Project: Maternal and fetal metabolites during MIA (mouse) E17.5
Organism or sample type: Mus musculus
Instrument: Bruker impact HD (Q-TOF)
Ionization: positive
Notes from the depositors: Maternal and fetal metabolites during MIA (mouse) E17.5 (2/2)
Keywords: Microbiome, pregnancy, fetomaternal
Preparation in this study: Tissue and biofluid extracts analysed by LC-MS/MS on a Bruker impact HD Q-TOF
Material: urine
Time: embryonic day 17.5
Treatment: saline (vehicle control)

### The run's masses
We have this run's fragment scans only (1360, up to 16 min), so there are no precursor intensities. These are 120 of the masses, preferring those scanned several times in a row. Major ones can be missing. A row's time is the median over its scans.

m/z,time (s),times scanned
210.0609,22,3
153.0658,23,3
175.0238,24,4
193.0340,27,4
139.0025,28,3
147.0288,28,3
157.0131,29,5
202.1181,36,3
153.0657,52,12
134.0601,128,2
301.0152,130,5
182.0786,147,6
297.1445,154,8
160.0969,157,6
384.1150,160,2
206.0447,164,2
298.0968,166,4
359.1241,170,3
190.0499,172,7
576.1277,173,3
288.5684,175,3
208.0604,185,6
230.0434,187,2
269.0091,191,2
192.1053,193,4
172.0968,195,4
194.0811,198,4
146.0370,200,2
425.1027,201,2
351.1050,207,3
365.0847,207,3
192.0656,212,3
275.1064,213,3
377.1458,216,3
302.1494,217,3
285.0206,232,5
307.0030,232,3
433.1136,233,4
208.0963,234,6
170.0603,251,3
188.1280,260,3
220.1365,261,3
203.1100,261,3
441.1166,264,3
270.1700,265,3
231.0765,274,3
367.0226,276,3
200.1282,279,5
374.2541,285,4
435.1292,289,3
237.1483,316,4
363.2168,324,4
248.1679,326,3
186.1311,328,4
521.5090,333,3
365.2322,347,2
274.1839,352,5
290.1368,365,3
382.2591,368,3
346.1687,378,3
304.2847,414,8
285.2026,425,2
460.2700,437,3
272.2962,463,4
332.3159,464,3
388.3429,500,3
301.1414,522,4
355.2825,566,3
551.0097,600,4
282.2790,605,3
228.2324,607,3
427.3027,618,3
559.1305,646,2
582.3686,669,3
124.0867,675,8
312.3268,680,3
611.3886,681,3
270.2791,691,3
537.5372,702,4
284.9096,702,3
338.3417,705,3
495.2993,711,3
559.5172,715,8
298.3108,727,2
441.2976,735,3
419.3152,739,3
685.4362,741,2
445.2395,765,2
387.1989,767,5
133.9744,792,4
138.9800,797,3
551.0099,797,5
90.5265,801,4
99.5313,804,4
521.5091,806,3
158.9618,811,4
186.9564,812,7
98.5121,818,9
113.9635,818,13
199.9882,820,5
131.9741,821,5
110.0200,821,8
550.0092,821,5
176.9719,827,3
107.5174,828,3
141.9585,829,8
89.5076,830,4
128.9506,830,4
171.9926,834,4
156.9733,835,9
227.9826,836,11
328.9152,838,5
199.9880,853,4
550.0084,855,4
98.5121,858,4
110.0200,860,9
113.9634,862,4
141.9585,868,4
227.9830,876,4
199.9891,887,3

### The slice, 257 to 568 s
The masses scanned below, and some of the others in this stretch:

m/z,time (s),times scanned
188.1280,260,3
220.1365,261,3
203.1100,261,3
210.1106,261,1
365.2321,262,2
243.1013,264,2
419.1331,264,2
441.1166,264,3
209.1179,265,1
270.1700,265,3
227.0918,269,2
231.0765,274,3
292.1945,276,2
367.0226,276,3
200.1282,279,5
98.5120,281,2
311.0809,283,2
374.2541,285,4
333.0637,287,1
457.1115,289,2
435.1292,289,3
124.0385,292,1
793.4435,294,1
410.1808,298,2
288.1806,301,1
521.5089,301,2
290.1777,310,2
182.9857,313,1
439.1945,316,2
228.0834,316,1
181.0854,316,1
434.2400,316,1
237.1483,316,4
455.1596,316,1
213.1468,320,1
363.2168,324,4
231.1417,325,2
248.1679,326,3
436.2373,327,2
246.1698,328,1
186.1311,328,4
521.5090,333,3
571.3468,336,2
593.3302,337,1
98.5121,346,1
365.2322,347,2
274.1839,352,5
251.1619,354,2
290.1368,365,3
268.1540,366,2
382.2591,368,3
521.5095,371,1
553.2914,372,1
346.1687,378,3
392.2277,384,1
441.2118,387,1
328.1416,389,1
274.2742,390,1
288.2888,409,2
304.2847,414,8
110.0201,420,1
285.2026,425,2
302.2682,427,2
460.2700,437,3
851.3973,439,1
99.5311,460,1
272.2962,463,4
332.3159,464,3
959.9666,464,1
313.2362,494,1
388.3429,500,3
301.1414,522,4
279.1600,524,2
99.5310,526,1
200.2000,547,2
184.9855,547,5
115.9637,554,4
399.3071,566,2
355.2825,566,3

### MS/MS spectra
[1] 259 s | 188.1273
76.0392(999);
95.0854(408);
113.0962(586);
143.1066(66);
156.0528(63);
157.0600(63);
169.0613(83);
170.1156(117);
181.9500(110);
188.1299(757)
Ion C9H18NO3+, likely [M+H]+ of C9H17NO3; structure open.
Fragment ions: 188.1299 = precursor | 143.1066 = C8H15O2+ (loss of CH3NO) | 113.0962 = C7H13O+ (loss of C2H5NO2) | 95.0854 = C7H11+ (loss of C2H7NO3) | 76.0392 = C2H6NO2+ (loss of C7H12O)
Structure candidates for C9H17NO3 [M+H]+, most likely first: N-Heptanoylglycine, CCCCCCC(=O)NCC(=O)O (0.08) | 4-methylhexanoylglycine, CCC(C)CCC(=O)NCC(=O)O (0.03) | not listed (0.89)

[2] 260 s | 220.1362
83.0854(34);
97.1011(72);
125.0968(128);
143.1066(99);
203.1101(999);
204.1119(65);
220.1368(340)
Tentative composition C10H22NO2S+. This scan alone may not settle the call.
Fragment ions: 220.1368 = precursor | 203.1101 = C10H19O2S+ (loss of NH3) | 143.1066 = C8H15O2+ (loss of C2H7NS) | 125.0968 = C8H13O+ | 97.1011 = C7H13+ (loss of C3H9NO2S)

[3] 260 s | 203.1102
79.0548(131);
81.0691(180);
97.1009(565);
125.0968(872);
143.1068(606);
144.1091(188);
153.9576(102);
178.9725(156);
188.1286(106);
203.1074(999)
No annotation.

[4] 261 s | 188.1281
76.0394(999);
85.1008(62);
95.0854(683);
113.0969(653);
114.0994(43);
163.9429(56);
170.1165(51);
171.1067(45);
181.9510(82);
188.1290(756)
Ion C9H18NO3+, likely [M+H]+ of C9H17NO3; structure open. Class: Carboxylic acids and derivatives.
Fragment ions: 188.1290 = precursor | 170.1165 = C9H16NO2+ (loss of H2O) | 113.0969 = C7H13O+ (loss of C2H5NO2) | 95.0854 = C7H11+ (loss of C2H7NO3) | 85.1008 = C6H13+ (loss of C3H5NO3) | 76.0394 = C2H6NO2+ (loss of C7H12O)
Structure candidates for C9H17NO3 [M+H]+, most likely first: N-Heptanoylglycine, CCCCCCC(=O)NCC(=O)O (0.08) | 4-methylhexanoylglycine, CCC(C)CCC(=O)NCC(=O)O (0.03) | not listed (0.89)

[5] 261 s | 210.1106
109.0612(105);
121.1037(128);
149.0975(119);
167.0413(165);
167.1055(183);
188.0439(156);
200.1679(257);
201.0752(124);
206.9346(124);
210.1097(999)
Elutes with scan 1, and together they fit one molecule, C9H17NO3, as [M+H]+ there and [M+Na]+ here. The ion is then C9H17NNaO3+.

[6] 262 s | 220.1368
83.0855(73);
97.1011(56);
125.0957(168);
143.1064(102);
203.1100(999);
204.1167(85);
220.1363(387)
Tentative composition C10H22NO2S+. This scan alone may not settle the call.
Fragment ions: 220.1363 = precursor | 203.1100 = C10H19O2S+ (loss of NH3) | 143.1064 = C8H15O2+ (loss of C2H7NS) | 125.0957 = C8H13O+ | 97.1011 = C7H13+ (loss of C3H9NO2S) | 83.0855 = C6H11+ (loss of C4H11NO2S)

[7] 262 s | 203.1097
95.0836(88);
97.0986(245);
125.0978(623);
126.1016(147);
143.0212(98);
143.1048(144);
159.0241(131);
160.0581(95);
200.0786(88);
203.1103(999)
Tentative composition C10H19O2S+. This scan alone may not settle the call. Much of the strong signal is not assigned to this ion.

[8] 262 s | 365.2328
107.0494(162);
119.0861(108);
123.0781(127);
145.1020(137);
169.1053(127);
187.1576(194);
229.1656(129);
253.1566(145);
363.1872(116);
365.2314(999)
Tentative composition C21H33O5+.

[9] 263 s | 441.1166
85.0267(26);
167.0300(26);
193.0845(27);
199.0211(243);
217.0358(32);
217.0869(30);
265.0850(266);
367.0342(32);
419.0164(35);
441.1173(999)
Tentative composition C21H22NaO9+.
Fragment ions: 441.1173 = precursor | 217.0869 = C13H13O3+ | 217.0358 = C8H9O7+ | 199.0211 = C6H8NaO6+ | 85.0267 = C2H6NaO2+

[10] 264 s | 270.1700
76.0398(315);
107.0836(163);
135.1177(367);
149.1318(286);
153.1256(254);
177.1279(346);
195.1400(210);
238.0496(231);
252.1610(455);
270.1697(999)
Tentative composition C14H24NO4+. This scan alone may not settle the call.
Fragment ions: 270.1697 = precursor | 252.1610 = C14H22NO3+ (loss of H2O) | 177.1279 = C12H17O+ (loss of C2H7NO3) | 149.1318 = C11H17+ (loss of C3H7NO4) | 135.1177 = C10H15+ (loss of C4H9NO4) | 76.0398 = C2H6NO2+ (loss of C12H18O2)

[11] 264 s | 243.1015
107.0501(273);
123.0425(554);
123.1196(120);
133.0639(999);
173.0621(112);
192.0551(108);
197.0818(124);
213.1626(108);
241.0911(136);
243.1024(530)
The ion is C15H15O3+. This scan alone may not settle the call.
Fragment ions: 243.1024 = precursor | 133.0639 = C9H9O+ (loss of C6H6O2) | 107.0501 = C7H7O+ (loss of C8H8O2)
Structure candidates for C15H14O3 [M+H]+, most likely first: Equol, Oc1ccc(C2COc3cc(O)ccc3C2)cc1 (0.11) | 7,4'-Dihydroxyflavan, Oc1ccc(C2CCc3ccc(O)cc3O2)cc1 (0.04) | 2-(3-hydroxyphenyl)-3,4-dihydro-2H-chromen-7-ol, Oc1cccc(C2CCc3ccc(O)cc3O2)c1 (0.03) | not listed (0.82)

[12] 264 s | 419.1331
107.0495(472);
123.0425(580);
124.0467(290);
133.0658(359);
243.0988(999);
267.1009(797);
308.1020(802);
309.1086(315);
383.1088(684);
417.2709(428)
Ion C21H23O9+, likely [M+H]+ of C21H22O9; structure open. Much of the strong signal is not assigned to this ion.

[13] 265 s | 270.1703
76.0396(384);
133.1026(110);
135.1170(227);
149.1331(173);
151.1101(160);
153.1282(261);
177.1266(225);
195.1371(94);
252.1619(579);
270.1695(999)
The ion is C14H24NO4+.
Fragment ions: 270.1695 = precursor | 195.1371 = C12H19O2+ (loss of C2H5NO2) | 177.1266 = C12H17O+ (loss of C2H7NO3) | 153.1282 = C10H17O+ (loss of C4H7NO3) | 149.1331 = C11H17+ (loss of C3H7NO4) | 135.1170 = C10H15+ (loss of C4H9NO4) | 76.0396 = C2H6NO2+ (loss of C12H18O2)
Structure candidates for C14H23NO4 [M+H]+, most likely first: CCCCCC1C(=O)CCC1CC(=O)NCC(=O)O (in silico) (0.12) | not listed (0.88)

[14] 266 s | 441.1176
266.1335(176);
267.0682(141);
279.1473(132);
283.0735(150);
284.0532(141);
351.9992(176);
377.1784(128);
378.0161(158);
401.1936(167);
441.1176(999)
Elutes with scan 12, and together they fit one molecule, C21H22O9, as [M+H]+ there and [M+Na]+ here. So this ion is probably C21H22NaO9+.

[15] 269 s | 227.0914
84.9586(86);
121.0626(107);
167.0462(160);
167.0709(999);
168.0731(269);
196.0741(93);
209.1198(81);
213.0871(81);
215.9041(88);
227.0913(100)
Ion C11H15O5+, likely [M+H]+ of C11H14O5; structure open.
Fragment ions: 227.0913 = precursor | 167.0709 = C9H11O3+ (loss of C2H4O2)

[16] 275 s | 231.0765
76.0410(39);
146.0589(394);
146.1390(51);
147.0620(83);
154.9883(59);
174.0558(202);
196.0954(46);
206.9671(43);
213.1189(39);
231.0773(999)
Ion C12H11N2O3+, likely [M+H]+ of C12H10N2O3; structure open. This scan alone may not settle the call.
Fragment ions: 231.0773 = precursor | 174.0558 = C10H8NO2+ (loss of C2H3NO) | 146.0589 = C9H8NO+ (loss of C3H3NO2)
Structure candidates for C12H10N2O3 [M+H]+, most likely first: 2-(quinoline-2-carbonylamino)acetic acid, O=C(O)CNC(=O)c1ccc2ccccc2n1 (0.41) | 2-(isoquinoline-1-carbonylamino)acetic acid, O=C(O)CNC(=O)c1nccc2ccccc12 (in silico) (0.07) | not listed (0.52)

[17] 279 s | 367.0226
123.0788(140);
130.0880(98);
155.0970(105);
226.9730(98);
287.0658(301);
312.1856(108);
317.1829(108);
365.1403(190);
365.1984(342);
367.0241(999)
Losses from the precursor: SO3 to 287.0658.

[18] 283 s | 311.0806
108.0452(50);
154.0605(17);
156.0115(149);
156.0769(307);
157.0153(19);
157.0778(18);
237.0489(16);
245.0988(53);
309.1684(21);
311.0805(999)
C12H14N4O4S, [M+H]+: Sulfadimethoxine or an isomer (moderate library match). COc1cc(NS(=O)(=O)c2ccc(N)cc2)nc(OC)n1 Could also be Sulfadoxine (COc1ncnc(NS(=O)(=O)c2ccc(N)cc2)c1OC).
Fragment ions: 311.0805 = precursor | 156.0769 = C6H10N3O2+ (loss of C6H5NO2S) | 156.0115 = C6H6NO2S+ (loss of C6H9N3O2) | 154.0605 = C6H8N3O2+ (loss of C6H7NO2S) | 108.0452 = C6H6NO+

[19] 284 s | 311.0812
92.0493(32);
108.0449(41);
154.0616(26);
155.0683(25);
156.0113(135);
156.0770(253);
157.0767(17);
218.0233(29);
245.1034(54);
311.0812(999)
[M+H]+ of C12H14N4O4S: Sulfadimethoxine, COc1cc(NS(=O)(=O)c2ccc(N)cc2)nc(OC)n1, or an isomer much like it. Class: Benzene and substituted derivatives.
Fragment ions: 311.0812 = precursor | 245.1034 = C12H13N4O2+ (loss of H2O2S) | 218.0233 = C6H8N3O4S+ (loss of C6H7N) | 157.0767 = C10H9N2+ (loss of C2H6N2O4S) | 156.0770 = C6H10N3O2+ (loss of C6H5NO2S) | 156.0113 = C6H6NO2S+ (loss of C6H9N3O2) | 154.0616 = C6H8N3O2+ (loss of C6H7NO2S) | 108.0449 = C6H6NO+ | 92.0493 = C6H6N+
Structure candidates for C12H14N4O4S [M+H]+, most likely first: Sulfadimethoxine, COc1cc(NS(=O)(=O)c2ccc(N)cc2)nc(OC)n1 (0.40) | sulphamoprine, COc1cc(OC)nc(NS(=O)(=O)c2ccc(N)cc2)n1 (0.09) | Sulfadoxine, COc1ncnc(NS(=O)(=O)c2ccc(N)cc2)c1OC (0.05) | not listed (0.46)

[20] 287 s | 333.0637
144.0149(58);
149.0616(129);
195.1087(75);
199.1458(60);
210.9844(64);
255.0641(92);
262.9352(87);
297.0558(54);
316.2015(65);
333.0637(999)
Comes out with scan 19, and the two masses fit one molecule, C12H14N4O4S, as [M+H]+ there and [M+Na]+ here. So this ion is probably C12H14N4NaO4S+.

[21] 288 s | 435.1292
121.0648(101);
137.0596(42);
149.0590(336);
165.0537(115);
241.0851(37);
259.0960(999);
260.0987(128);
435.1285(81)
Ion C21H23O10+, likely [M+H]+ of C21H22O10; structure open. Class: Stilbenes.
Fragment ions: 435.1285 = precursor | 259.0960 = C15H15O4+ (loss of C6H8O6) | 165.0537 = C9H9O3+ | 149.0590 = C9H9O2+ | 137.0596 = C8H9O2+ | 121.0648 = C8H9O+
Structure candidates for C21H22O10 [M+H]+, most likely first: CC(C(=O)c1ccc(OC2OC(C(=O)O)C(O)C(O)C2O)cc1O)c1ccc(O)cc1 (0.22) | O=C(CCc1ccccc1O)c1cc(OC2OC(C(=O)O)C(O)C(O)C2O)ccc1O (0.06) | O=C(CCc1ccccc1O)c1cc(O)ccc1OC1OC(C(=O)O)C(O)C(O)C1O (0.04) | not listed (0.68)

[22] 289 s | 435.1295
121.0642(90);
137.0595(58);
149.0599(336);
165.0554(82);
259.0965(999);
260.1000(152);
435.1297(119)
Ion C21H23O10+, likely [M+H]+ of C21H22O10; structure open. Class: Stilbenes.
Fragment ions: 435.1297 = precursor | 259.0965 = C15H15O4+ (loss of C6H8O6) | 165.0554 = C9H9O3+ | 149.0599 = C9H9O2+ | 137.0595 = C8H9O2+ | 121.0642 = C8H9O+
Structure candidates for C21H22O10 [M+H]+, most likely first: CC(C(=O)c1ccc(OC2OC(C(=O)O)C(O)C(O)C2O)cc1O)c1ccc(O)cc1 (0.22) | O=C(CCc1ccccc1O)c1cc(OC2OC(C(=O)O)C(O)C(O)C2O)ccc1O (0.06) | O=C(CCc1ccccc1O)c1cc(O)ccc1OC1OC(C(=O)O)C(O)C(O)C1O (0.04) | not listed (0.68)

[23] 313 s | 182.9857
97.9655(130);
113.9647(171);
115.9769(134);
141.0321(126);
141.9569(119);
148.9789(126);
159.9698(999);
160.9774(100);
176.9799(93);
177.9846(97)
Likely inorganic or metal-containing ion.

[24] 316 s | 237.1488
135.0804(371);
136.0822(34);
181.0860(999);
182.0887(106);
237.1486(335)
The ion is C14H21O3+.
Fragment ions: 237.1486 = precursor | 181.0860 = C10H13O3+ (loss of C4H8) | 135.0804 = C9H11O+ (loss of C5H10O2)

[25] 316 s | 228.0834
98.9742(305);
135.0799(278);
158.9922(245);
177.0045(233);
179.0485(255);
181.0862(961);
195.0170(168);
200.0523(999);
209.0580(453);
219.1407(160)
Losses from the precursor: C2H4 to 200.0523.

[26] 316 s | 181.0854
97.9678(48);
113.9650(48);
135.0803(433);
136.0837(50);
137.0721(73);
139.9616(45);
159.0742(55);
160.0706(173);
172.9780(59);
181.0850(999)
Ion C10H13O3+, likely [M+H]+ of C10H12O3; structure open.

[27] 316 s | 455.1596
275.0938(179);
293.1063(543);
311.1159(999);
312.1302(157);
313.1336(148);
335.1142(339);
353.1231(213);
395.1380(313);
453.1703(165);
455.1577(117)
Losses from the precursor: C2H4O2 to 395.1380, C6H10O5 to 293.1063, C6H12O6 to 275.0938.

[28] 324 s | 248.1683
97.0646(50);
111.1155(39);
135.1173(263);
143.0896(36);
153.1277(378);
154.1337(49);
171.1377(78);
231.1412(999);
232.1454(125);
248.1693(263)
Tentative composition C12H26NO2S+.
Fragment ions: 248.1693 = precursor | 231.1412 = C12H23O2S+ (loss of NH3) | 171.1377 = C10H19O2+ (loss of C2H7NS) | 153.1277 = C10H17O+ | 135.1173 = C10H15+ | 97.0646 = C6H9O+

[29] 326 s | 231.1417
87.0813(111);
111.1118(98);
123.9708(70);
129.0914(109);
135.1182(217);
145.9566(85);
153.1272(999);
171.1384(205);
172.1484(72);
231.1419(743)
Tentative composition C12H23O2S+.
Fragment ions: 231.1419 = precursor | 171.1384 = C10H19O2+ (loss of C2H4S) | 153.1272 = C10H17O+ (loss of C2H6OS) | 129.0914 = C7H13O2+ (loss of C5H10S) | 87.0813 = C5H11O+ (loss of C7H12OS)

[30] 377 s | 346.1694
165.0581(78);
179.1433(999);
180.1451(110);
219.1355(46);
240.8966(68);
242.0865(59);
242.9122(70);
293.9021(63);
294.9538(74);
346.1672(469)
The ion is C16H28NO5S+. This scan alone may not settle the call.
Fragment ions: 346.1672 = precursor | 242.0865 = C11H16NO3S+ (loss of C5H12O2) | 179.1433 = C12H19O+ (loss of C4H9NO4S) | 165.0581 = C6H13O3S+ (loss of C10H15NO2)

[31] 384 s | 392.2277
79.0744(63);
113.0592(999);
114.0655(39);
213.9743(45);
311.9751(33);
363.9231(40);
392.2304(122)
Formula candidates: C18H34NO8+ 0.09.

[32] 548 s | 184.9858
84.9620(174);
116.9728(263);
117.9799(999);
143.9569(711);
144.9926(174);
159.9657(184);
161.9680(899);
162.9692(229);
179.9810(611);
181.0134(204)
Likely inorganic or metal-containing ion.

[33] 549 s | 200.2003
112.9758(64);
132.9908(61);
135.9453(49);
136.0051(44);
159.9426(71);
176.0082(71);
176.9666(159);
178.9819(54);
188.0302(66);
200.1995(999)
Tentative composition C12H26NO+. This scan alone may not settle the call.

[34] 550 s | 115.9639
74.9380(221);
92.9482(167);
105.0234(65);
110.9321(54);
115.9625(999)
Likely inorganic or metal-containing ion. This scan alone may not settle the call.

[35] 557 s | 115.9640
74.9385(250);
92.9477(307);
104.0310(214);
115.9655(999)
Likely inorganic or metal-containing ion. This scan alone may not settle the call.

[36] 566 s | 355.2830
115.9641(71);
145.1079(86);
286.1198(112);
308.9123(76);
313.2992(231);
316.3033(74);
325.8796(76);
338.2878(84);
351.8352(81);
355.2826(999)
Tentative composition C21H39O4+. This scan alone may not settle the call.

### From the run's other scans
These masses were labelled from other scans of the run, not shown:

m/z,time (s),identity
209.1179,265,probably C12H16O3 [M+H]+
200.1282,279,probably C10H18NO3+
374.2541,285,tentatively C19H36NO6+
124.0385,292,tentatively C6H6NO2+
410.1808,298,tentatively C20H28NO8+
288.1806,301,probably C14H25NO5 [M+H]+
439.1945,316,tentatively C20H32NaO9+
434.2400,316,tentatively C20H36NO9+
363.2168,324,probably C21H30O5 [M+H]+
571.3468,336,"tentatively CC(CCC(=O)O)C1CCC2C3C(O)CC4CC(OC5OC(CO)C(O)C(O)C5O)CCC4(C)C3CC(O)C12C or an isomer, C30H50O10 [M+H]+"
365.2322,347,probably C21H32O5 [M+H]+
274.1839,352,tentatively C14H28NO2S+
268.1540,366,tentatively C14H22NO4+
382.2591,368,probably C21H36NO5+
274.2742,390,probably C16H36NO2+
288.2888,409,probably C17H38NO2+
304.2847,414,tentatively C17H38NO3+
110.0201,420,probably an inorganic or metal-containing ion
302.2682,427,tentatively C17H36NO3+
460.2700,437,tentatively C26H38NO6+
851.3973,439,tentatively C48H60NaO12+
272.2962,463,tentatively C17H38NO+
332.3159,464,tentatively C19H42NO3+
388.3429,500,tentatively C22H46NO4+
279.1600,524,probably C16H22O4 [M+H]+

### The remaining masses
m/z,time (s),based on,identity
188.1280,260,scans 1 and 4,probably C9H17NO3 [M+H]+
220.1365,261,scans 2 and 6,tentatively C10H22NO2S+
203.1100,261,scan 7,tentatively C10H19O2S+ (the spectrum may be mixed)
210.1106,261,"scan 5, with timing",probably [M+Na]+ of the molecule that gives 188.1280 (C9H17NO3)
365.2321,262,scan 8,tentatively C21H33O5+
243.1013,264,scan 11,probably C15H15O3+
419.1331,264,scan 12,probably C21H22O9 [M+H]+ (the spectrum may be mixed)
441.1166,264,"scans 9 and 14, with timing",probably [M+Na]+ of the molecule that gives 419.1331 (C21H22O9)
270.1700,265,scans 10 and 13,tentatively C14H24NO4+
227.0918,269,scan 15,probably C11H14O5 [M+H]+
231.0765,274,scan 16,probably C12H10N2O3 [M+H]+
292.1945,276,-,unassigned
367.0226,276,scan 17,unassigned
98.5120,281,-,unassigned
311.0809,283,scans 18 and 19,"Sulfadimethoxine or an isomer, C12H14N4O4S [M+H]+, often an added standard"
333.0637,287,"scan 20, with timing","probably [M+Na]+ of the molecule that gives 311.0809 (Sulfadimethoxine or an isomer), often an added standard"
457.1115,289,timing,probably [M+Na]+ of the molecule that gives 435.1292 (C21H22O10)
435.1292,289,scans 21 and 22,probably C21H22O10 [M+H]+
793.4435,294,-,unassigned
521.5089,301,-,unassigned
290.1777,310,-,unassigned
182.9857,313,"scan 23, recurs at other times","probably an inorganic or metal-containing ion (perhaps background, or a peak's tail)"
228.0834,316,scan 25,unassigned
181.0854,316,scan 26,probably C10H12O3 [M+H]+
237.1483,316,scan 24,C14H21O3+
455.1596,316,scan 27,unassigned
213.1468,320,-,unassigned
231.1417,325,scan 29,tentatively C12H23O2S+
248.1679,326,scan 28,tentatively C12H26NO2S+
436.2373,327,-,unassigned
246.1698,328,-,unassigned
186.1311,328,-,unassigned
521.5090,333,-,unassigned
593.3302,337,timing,probably [M+Na]+ of the molecule that gives 571.3468 (C30H50O10)
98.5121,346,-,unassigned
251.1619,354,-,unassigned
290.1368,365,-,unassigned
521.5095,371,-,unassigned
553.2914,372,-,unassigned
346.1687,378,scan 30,probably C16H28NO5S+
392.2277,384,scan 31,unassigned
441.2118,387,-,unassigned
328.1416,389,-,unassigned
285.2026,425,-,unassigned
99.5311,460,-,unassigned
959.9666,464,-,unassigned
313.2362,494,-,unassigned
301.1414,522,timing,probably [M+Na]+ of the molecule that gives 279.1600 (C16H22O4)
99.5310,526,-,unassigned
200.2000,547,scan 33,tentatively C12H26NO+
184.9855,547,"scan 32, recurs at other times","probably an inorganic or metal-containing ion (perhaps background, or a peak's tail)"
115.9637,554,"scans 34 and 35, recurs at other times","probably an inorganic or metal-containing ion (perhaps background, or a peak's tail)"
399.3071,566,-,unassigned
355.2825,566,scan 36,tentatively C21H39O4+

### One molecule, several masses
- At 260 s, 2 masses probably come from one molecule, C9H17NO3: 188.1280 [M+H]+ and 210.1106 [M+Na]+.
- At 264 s, 2 masses probably come from one molecule, C21H22O9: 419.1331 [M+H]+ and 441.1166 [M+Na]+.
- At 283 s, 2 masses probably come from one molecule, Sulfadimethoxine or an isomer (C12H14N4O4S), often an added standard: 311.0809 [M+H]+ and 333.0637 [M+Na]+.
- At 289 s, 2 masses probably come from one molecule, C21H22O10: 435.1292 [M+H]+ and 457.1115 [M+Na]+.
- At 336 s, 2 masses probably come from one molecule, tentatively CC(CCC(=O)O)C1CCC2C3C(O)CC4CC(OC5OC(CO)C(O)C(O)C5O)CCC4(C)C3CC(O)C12C or an isomer (C30H50O10): 571.3468 [M+H]+ and 593.3302 [M+Na]+.
- At 524 s, 2 masses probably come from one molecule, C16H22O4: 279.1600 [M+H]+ and 301.1414 [M+Na]+.